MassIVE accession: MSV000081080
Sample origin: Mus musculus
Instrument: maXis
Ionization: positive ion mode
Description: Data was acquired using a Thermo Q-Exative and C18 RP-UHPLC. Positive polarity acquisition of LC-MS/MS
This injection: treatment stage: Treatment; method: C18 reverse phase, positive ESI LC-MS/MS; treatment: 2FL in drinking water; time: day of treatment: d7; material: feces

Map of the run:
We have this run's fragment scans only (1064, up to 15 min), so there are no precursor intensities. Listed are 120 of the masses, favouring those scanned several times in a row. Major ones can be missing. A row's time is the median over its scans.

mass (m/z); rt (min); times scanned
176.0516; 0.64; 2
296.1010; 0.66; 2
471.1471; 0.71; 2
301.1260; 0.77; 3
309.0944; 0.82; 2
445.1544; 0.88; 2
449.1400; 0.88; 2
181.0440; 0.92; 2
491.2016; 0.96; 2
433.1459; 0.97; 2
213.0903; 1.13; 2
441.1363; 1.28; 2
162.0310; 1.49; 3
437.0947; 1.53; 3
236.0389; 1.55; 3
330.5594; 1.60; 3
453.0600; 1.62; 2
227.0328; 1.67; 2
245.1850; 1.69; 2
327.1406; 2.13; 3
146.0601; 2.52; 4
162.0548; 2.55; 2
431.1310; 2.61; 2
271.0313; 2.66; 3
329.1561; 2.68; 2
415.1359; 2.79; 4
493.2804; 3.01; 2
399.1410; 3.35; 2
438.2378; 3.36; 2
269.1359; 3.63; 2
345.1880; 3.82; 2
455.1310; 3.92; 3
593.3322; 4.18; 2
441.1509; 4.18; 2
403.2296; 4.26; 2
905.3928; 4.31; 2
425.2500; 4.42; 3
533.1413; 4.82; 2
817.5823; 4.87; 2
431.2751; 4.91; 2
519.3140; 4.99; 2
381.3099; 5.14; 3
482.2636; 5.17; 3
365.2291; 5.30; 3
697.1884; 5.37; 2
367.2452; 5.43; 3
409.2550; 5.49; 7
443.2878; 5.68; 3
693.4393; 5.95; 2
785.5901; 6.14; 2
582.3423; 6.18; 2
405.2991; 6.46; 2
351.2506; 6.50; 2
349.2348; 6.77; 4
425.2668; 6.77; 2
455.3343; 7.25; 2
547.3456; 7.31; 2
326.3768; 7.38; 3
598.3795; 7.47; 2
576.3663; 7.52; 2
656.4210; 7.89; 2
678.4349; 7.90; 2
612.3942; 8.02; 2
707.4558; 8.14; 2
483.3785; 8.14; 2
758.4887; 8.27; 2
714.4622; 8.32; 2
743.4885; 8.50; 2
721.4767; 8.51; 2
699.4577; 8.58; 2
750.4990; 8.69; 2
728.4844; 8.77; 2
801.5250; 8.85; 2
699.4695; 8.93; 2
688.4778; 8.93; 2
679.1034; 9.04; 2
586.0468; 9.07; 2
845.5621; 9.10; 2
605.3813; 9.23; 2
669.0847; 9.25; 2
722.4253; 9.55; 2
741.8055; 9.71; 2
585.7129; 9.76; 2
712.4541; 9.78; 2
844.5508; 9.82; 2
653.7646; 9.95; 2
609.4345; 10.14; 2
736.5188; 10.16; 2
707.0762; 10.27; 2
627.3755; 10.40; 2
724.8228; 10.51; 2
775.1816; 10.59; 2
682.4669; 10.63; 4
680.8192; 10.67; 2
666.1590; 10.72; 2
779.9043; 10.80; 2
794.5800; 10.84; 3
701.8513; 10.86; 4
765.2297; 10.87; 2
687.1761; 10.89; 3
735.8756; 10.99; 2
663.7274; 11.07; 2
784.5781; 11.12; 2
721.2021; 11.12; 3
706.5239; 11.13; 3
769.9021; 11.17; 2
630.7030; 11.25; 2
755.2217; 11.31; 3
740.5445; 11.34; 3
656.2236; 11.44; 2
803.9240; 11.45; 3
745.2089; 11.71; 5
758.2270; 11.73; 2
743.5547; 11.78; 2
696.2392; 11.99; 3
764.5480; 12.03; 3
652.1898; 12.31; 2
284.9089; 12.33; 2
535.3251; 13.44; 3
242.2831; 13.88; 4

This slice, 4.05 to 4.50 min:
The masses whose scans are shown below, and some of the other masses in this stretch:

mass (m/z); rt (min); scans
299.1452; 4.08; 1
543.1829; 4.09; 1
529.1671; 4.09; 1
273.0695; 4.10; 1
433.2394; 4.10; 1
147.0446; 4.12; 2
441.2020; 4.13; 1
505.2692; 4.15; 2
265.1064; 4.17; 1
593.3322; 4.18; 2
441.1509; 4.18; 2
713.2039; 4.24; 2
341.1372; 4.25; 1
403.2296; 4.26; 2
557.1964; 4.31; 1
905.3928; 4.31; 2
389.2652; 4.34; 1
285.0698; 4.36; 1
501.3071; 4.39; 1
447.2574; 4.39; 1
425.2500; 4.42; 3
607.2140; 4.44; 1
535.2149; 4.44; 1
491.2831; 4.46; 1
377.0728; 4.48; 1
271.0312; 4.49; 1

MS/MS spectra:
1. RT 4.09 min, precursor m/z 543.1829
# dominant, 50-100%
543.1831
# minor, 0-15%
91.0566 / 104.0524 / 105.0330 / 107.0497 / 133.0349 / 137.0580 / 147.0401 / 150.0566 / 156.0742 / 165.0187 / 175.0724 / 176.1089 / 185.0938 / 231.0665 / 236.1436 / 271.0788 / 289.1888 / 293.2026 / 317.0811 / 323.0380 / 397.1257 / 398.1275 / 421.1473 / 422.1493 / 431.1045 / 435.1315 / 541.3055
Precursor loses C6H10O4 to 397.1257. Small ions: 107.0497 C7H7O+.

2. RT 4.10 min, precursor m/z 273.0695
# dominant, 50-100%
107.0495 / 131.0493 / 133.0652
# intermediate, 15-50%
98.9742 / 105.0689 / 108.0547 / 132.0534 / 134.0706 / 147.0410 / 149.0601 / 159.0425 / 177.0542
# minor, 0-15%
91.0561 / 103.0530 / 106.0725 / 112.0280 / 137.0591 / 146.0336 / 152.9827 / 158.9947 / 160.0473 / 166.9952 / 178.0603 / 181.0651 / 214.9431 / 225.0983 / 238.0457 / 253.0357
Ion formula probably C14H13N2O2S+. Confidence 0.53.
Annotated peaks:
- m/z 181.0651 C13H9O+ (loss of CH4N2OS)
- m/z 149.0601 C9H9O2+ (loss of C5H4N2S)
- m/z 137.0591 C8H9O2+ (loss of C6H4N2S)
- m/z 133.0652 C9H9O+ (loss of C5H4N2OS)
- m/z 131.0493 C9H7O+ (loss of C5H6N2OS)
- m/z 107.0495 C7H7O+ (loss of C7H6N2OS)
- m/z 105.0689 C8H9+ (loss of C6H4N2O2S)

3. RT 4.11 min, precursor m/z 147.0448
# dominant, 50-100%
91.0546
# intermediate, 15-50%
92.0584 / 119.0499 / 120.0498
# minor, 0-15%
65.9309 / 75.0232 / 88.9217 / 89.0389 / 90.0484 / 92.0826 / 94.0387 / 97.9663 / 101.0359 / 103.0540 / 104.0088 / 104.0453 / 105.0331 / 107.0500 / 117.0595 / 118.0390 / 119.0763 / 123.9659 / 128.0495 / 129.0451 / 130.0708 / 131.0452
The ion is C9H7O2+. May be an in-source fragment. Confidence 0.96.
Annotated peaks:
- m/z 119.0499 C8H7O+ (loss of CO)
- m/z 91.0546 C7H7+ (loss of C2O2)

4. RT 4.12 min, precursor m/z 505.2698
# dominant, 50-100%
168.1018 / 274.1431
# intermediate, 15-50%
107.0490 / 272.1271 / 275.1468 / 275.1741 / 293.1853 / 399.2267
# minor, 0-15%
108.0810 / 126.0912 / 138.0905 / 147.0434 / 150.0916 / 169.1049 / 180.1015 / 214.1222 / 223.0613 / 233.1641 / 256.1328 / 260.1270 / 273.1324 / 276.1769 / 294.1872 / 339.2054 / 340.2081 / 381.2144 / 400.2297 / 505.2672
Likely formula C30H36N2O5 ([M+H]+, ion C30H37N2O5+). Confidence 0.77.
Annotated peaks:
- m/z 505.2672 C30H37N2O5+ (precursor)
- m/z 399.2267 C23H31N2O4+ (loss of C7H6O)
- m/z 339.2054 C21H27N2O2+ (loss of C9H10O3)
- m/z 293.1853 C16H25N2O3+
- m/z 275.1741 C16H23N2O2+
- m/z 274.1431 C16H20NO3+
- m/z 272.1271 C16H18NO3+
- m/z 260.1270 C15H18NO3+
- m/z 256.1328 C16H18NO2+
- m/z 233.1641 C14H21N2O+
- m/z 214.1222 C14H16NO+
- m/z 168.1018 C9H14NO2+
- m/z 150.0916 C9H12NO+
- m/z 147.0434 C9H7O2+
- m/z 108.0810 C7H10N+
- m/z 107.0490 C7H7O+

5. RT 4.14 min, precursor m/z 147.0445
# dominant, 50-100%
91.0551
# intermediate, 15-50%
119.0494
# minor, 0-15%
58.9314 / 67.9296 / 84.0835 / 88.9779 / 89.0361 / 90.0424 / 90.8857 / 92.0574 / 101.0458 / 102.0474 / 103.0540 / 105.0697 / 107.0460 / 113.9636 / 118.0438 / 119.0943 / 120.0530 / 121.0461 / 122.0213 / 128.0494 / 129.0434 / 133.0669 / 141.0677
The ion is C9H7O2+. May be an in-source fragment. Confidence 0.95.
Annotated peaks:
- m/z 119.0494 C8H7O+ (loss of CO)
- m/z 103.0540 C8H7+ (loss of CO2)
- m/z 91.0551 C7H7+ (loss of C2O2)

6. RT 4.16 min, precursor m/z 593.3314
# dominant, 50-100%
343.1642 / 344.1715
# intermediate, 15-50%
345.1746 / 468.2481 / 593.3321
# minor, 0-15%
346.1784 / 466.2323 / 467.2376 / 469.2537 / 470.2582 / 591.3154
Likely formula C33H44N4O6 ([M+H]+, ion C33H45N4O6+). Confidence 0.88. Class: Tetrapyrroles and derivatives.
Annotated peaks:
- m/z 593.3321 C33H45N4O6+ (precursor)
- m/z 468.2481 C26H34N3O5+ (loss of C7H11NO)
- m/z 344.1715 C19H24N2O4+•
- m/z 343.1642 C19H23N2O4+
Candidates for C33H44N4O6 [M+H]+, with the chance of each:
- CCC1=C(C)C(=O)NC1CC1=NC(=Cc2[nH]c(CC3NC(=O)C(CC)C3C)c(C)c2CCC(=O)O)C(CCC(=O)O)=C1C (in silico), p=0.12
- CCC=C(C)C(Cc1[nH]c(C=C2N=C(CC3NC(=O)C(C)=C3CC)C(C)=C2CCC(=O)O)c(CCC(=O)O)c1C)NC=O, p=0.04
- not listed, p=0.84

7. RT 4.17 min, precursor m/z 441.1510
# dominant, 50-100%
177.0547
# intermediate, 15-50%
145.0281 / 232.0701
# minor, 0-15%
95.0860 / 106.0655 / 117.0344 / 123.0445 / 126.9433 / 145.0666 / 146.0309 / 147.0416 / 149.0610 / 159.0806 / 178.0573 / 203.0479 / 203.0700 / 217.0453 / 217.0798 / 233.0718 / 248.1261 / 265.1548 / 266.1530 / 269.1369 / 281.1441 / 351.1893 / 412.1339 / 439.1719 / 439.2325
Ion formula probably C22H26NaO8+. Confidence 0.55.
Annotated peaks:
- m/z 232.0701 C11H13NaO4+•
- m/z 177.0547 C10H9O3+
- m/z 147.0416 C7H8NaO2+
- m/z 145.0281 C9H5O2+

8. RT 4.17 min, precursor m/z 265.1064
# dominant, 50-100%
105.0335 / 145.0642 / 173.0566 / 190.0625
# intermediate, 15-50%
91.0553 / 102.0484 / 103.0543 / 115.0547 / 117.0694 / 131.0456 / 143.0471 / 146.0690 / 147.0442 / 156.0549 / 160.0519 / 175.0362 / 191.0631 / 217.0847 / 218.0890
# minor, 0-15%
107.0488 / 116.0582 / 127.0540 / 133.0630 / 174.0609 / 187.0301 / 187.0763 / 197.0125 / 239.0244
Ion formula probably C14H17O5+. Confidence 0.89.
Annotated peaks:
- m/z 217.0847 C13H13O3+ (loss of CH4O2)
- m/z 190.0625 C11H10O3+•
- m/z 160.0519 C10H8O2+•
- m/z 147.0442 C9H7O2+ (loss of C5H10O3)
- m/z 145.0642 C10H9O+ (loss of C4H8O4)
- m/z 127.0540 C10H7+ (loss of C4H10O5)
- m/z 117.0694 C9H9+ (loss of C5H8O5)
- m/z 115.0547 C9H7+ (loss of C5H10O5)
- m/z 107.0488 C7H7O+ (loss of C7H10O4)
- m/z 105.0335 C7H5O+ (loss of C7H12O4)
- m/z 103.0543 C8H7+ (loss of C6H10O5)

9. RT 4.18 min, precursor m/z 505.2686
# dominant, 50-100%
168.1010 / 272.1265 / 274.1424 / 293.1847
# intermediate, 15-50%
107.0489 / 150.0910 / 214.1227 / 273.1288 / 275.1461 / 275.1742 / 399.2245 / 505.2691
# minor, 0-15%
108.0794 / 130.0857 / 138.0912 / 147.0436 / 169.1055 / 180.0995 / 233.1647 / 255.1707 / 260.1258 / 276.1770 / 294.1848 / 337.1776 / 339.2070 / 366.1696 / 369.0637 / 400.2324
Likely formula C30H36N2O5 ([M+H]+, ion C30H37N2O5+). Confidence 0.75.
Annotated peaks:
- m/z 505.2691 C30H37N2O5+ (precursor)
- m/z 366.1696 C22H24NO4+ (loss of C8H13NO)
- m/z 339.2070 C21H27N2O2+ (loss of C9H10O3)
- m/z 294.1848 C20H24NO+
- m/z 293.1847 C16H25N2O3+
- m/z 275.1742 C16H23N2O2+
- m/z 274.1424 C16H20NO3+
- m/z 255.1707 C13H23N2O3+
- m/z 233.1647 C14H21N2O+
- m/z 214.1227 C14H16NO+
- m/z 168.1010 C9H14NO2+
- m/z 150.0910 C9H12NO+
- m/z 147.0436 C9H7O2+
- m/z 138.0912 C8H12NO+
- m/z 130.0857 C6H12NO2+
- m/z 107.0489 C7H7O+

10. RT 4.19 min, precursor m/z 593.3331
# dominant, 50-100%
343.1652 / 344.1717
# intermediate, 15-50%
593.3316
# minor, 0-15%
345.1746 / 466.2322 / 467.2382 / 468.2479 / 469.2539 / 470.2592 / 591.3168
Likely formula C33H44N4O6 ([M+H]+, ion C33H45N4O6+). Confidence 0.73. Class: Tetrapyrroles and derivatives.
Annotated peaks:
- m/z 593.3316 C33H45N4O6+ (precursor)
- m/z 468.2479 C26H34N3O5+ (loss of C7H11NO)
- m/z 344.1717 C19H24N2O4+•
- m/z 343.1652 C19H23N2O4+
Candidates for C33H44N4O6 [M+H]+, with the chance of each:
- CCC1=C(C)C(Cc2[nH]c(C=C3N=C(CC4NC(=O)C(C)C4CC)C(C)=C3CCC(=O)O)c(CCC(=O)O)c2C)NC1=O (in silico), p=0.16
- not listed, p=0.84

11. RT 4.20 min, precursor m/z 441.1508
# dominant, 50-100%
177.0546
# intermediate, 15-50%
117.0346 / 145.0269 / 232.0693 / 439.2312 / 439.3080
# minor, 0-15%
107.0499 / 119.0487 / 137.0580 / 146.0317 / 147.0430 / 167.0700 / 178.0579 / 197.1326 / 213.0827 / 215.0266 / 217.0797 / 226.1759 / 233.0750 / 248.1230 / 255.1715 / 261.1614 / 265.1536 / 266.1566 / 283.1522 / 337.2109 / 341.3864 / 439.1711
No annotation.

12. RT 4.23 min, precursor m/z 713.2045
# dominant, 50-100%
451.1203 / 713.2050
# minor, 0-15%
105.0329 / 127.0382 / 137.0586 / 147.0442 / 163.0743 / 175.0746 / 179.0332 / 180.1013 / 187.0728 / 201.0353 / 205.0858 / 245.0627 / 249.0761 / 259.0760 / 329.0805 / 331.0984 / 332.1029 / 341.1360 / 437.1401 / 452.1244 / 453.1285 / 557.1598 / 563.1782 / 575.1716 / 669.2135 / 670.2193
Ion formula probably C33H38NaO16+. Confidence 0.78.
Annotated peaks:
- m/z 713.2050 C33H38NaO16+ (precursor)
- m/z 669.2135 C32H38NaO14+ (loss of CO2)
- m/z 575.1716 C26H32NaO13+ (loss of C7H6O3)
- m/z 563.1782 C27H31O13+ (loss of C6H7NaO3)
- m/z 451.1203 C19H24NaO11+
- m/z 437.1401 C19H26NaO10+
- m/z 331.0984 C12H20NaO9+
- m/z 259.0760 C18H11O2+
- m/z 249.0761 C13H13O5+
- m/z 245.0627 C8H14NaO7+
- m/z 205.0858 C12H13O3+
- m/z 187.0728 C10H12NaO2+
- m/z 179.0332 C9H7O4+
- m/z 175.0746 C11H11O2+
- m/z 127.0382 C6H7O3+
- m/z 105.0329 C7H5O+

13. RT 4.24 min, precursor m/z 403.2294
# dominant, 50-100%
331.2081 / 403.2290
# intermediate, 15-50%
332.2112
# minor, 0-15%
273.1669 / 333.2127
Likely formula C18H36O8 ([M+Na]+, ion C18H36NaO8+). Confidence 0.85.
Annotated peaks:
- m/z 403.2290 C18H36NaO8+ (precursor)
- m/z 331.2081 C15H32NaO6+ (loss of C3H4O2)

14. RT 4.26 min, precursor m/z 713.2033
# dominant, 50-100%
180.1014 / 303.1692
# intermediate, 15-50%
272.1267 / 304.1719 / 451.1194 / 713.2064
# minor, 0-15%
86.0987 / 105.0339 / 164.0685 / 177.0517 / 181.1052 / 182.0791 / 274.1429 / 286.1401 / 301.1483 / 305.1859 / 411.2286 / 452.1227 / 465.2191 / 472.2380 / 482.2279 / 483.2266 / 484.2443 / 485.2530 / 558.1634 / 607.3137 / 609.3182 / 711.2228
Ion formula probably C33H38NaO16+. This scan alone may not settle the call.

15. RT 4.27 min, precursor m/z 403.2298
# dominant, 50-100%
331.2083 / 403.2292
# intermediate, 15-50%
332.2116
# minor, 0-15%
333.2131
Likely formula C18H36O8 ([M+Na]+, ion C18H36NaO8+). Confidence 0.85.
Annotated peaks:
- m/z 403.2292 C18H36NaO8+ (precursor)
- m/z 331.2083 C15H32NaO6+ (loss of C3H4O2)

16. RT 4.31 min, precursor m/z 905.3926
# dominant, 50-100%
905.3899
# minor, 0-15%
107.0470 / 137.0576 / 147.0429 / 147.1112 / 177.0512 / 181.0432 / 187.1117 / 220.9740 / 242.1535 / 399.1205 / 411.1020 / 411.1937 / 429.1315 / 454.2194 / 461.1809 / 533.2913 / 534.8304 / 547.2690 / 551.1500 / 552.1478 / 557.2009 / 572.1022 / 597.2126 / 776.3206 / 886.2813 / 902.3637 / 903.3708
Tentatively Velpatasvir, COCC1CC(c2ncc(-c3ccc4c(c3)COc3cc5c(ccc6nc(C7CCC(C)N7C(=O)C(NC(=O)OC)C(C)C)[nH]c65)cc3-4)[nH]2)N(C(=O)C(NC(=O)OC)c2ccccc2)C1 (C49H54N8O8, [M+Na]+). This scan alone may not settle the call. Confidence 0.57.
Annotated peaks:
- m/z 905.3899 C49H54N8NaO8+ (precursor)
- m/z 572.1022 C28H17N6NaO7+•
- m/z 552.1478 C27H23N5NaO7+
- m/z 242.1535 C16H20NO+
- m/z 187.1117 C13H15O+
- m/z 147.0429 C7H5N3O+•
- m/z 107.0470 C5H8NaO+
Candidates for C49H54N8O8 [M+Na]+, with the chance of each:
- Velpatasvir, COCC1CC(c2ncc(-c3ccc4c(c3)COc3cc5c(ccc6nc(C7CCC(C)N7C(=O)C(NC(=O)OC)C(C)C)[nH]c65)cc3-4)[nH]2)N(C(=O)C(NC(=O)OC)c2ccccc2)C1, p=0.57
- COCC1CC(c2ncc(-c3ccc4c(c3)COc3cc5c(ccc6[nH]c(C7CC(C)CN7C(=O)C(NC(=O)OC)C(C)C)nc65)cc3-4)[nH]2)N(C(=O)C(NC(=O)OC)c2ccccc2)C1, p=0.11
- not listed, p=0.32

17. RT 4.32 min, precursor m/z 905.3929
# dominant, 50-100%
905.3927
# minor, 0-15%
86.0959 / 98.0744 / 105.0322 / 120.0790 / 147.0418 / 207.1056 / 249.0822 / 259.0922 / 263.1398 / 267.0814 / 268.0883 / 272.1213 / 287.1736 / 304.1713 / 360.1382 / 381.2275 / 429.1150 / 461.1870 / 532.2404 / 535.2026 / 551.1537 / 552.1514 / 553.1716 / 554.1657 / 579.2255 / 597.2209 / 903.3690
Tentatively Velpatasvir, COCC1CC(c2ncc(-c3ccc4c(c3)COc3cc5c(ccc6nc(C7CCC(C)N7C(=O)C(NC(=O)OC)C(C)C)[nH]c65)cc3-4)[nH]2)N(C(=O)C(NC(=O)OC)c2ccccc2)C1 (C49H54N8O8, [M+Na]+). This scan alone may not settle the call. Confidence 0.57.
Annotated peaks:
- m/z 905.3927 C49H54N8NaO8+ (precursor)
- m/z 272.1213 C9H19N3NaO5+
- m/z 268.0883 C6H14N5O7+
- m/z 120.0790 C6H11NNa+
- m/z 105.0322 C5H3N3+•
- m/z 86.0959 C5H12N+
Candidates for C49H54N8O8 [M+Na]+, with the chance of each:
- Velpatasvir, COCC1CC(c2ncc(-c3ccc4c(c3)COc3cc5c(ccc6nc(C7CCC(C)N7C(=O)C(NC(=O)OC)C(C)C)[nH]c65)cc3-4)[nH]2)N(C(=O)C(NC(=O)OC)c2ccccc2)C1, p=0.57
- COCC1CC(c2ncc(-c3ccc4c(c3)COc3cc5c(ccc6[nH]c(C7CC(C)CN7C(=O)C(NC(=O)OC)C(C)C)nc65)cc3-4)[nH]2)N(C(=O)C(NC(=O)OC)c2ccccc2)C1, p=0.11
- not listed, p=0.32

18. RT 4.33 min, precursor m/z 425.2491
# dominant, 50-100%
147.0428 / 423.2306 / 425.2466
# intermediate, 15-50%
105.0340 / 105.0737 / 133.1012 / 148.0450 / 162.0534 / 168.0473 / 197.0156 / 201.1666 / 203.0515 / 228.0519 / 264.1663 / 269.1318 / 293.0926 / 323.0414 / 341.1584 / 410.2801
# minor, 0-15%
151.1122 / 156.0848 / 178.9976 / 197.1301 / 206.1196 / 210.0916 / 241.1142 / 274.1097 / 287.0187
Small ions: 151.1122 C10H15O+, 133.1012 C10H13+.

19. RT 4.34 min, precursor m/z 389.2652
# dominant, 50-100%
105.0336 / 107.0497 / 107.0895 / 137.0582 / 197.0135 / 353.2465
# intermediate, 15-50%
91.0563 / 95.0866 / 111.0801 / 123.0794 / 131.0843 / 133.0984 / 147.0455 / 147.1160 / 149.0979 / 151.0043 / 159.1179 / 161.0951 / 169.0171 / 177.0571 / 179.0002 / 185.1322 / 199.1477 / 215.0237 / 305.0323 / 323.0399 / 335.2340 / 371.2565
Precursor loses 3 H2O to 335.2340. Small ions: 147.1160 C11H15+, 107.0497 C7H7O+.

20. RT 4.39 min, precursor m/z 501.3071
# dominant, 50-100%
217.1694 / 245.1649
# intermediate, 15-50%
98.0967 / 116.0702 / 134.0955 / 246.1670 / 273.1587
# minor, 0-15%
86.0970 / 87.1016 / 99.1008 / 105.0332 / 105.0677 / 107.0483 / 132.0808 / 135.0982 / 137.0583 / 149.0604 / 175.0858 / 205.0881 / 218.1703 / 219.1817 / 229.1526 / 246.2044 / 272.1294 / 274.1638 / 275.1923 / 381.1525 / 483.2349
Small ions: 132.0808 C9H10N+, 116.0702 C5H10NO2+, 98.0967 C6H12N+, 86.0970 C5H12N+.

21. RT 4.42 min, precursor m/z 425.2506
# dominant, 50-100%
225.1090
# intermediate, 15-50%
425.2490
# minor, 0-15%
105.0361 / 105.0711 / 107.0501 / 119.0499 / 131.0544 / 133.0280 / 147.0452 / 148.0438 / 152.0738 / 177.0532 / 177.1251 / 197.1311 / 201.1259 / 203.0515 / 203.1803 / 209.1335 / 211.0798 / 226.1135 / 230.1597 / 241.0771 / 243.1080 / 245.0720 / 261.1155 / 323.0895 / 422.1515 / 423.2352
Ion formula probably C21H38NaO7+. Confidence 0.57.
Annotated peaks:
- m/z 425.2490 C21H38NaO7+ (precursor)
- m/z 225.1090 C10H18NaO4+
- m/z 119.0499 C8H7O+

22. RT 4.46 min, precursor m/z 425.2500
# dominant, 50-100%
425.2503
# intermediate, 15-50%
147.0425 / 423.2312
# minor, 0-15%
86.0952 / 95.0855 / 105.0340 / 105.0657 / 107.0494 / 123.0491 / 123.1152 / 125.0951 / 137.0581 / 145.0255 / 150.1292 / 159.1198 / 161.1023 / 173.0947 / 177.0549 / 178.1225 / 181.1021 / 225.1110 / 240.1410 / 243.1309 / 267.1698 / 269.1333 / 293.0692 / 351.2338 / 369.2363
Small ions: 107.0494 C7H7O+, 105.0657 C3H9N2O2+, 95.0855 C7H11+.

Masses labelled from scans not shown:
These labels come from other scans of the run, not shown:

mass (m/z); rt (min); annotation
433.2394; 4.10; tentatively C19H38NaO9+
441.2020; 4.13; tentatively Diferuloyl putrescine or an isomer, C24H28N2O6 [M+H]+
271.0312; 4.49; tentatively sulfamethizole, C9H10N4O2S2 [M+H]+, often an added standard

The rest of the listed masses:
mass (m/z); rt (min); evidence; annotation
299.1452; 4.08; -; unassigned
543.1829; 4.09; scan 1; unassigned
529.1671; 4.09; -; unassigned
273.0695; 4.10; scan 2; tentatively C14H13N2O2S+
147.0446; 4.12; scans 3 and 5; probably C9H7O2+
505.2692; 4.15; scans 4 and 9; probably C30H36N2O5 [M+H]+
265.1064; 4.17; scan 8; tentatively C14H17O5+
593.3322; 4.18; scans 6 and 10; probably C33H44N4O6 [M+H]+
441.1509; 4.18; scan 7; tentatively C22H26NaO8+
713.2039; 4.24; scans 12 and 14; tentatively C33H38NaO16+
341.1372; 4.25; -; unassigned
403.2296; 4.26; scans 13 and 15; probably C18H36O8 [M+Na]+
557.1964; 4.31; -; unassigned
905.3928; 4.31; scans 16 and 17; tentatively Velpatasvir, C49H54N8O8 [M+Na]+
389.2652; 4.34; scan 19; unassigned
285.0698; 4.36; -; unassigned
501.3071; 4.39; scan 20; unassigned
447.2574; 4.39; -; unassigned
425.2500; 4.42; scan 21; tentatively C21H38NaO7+
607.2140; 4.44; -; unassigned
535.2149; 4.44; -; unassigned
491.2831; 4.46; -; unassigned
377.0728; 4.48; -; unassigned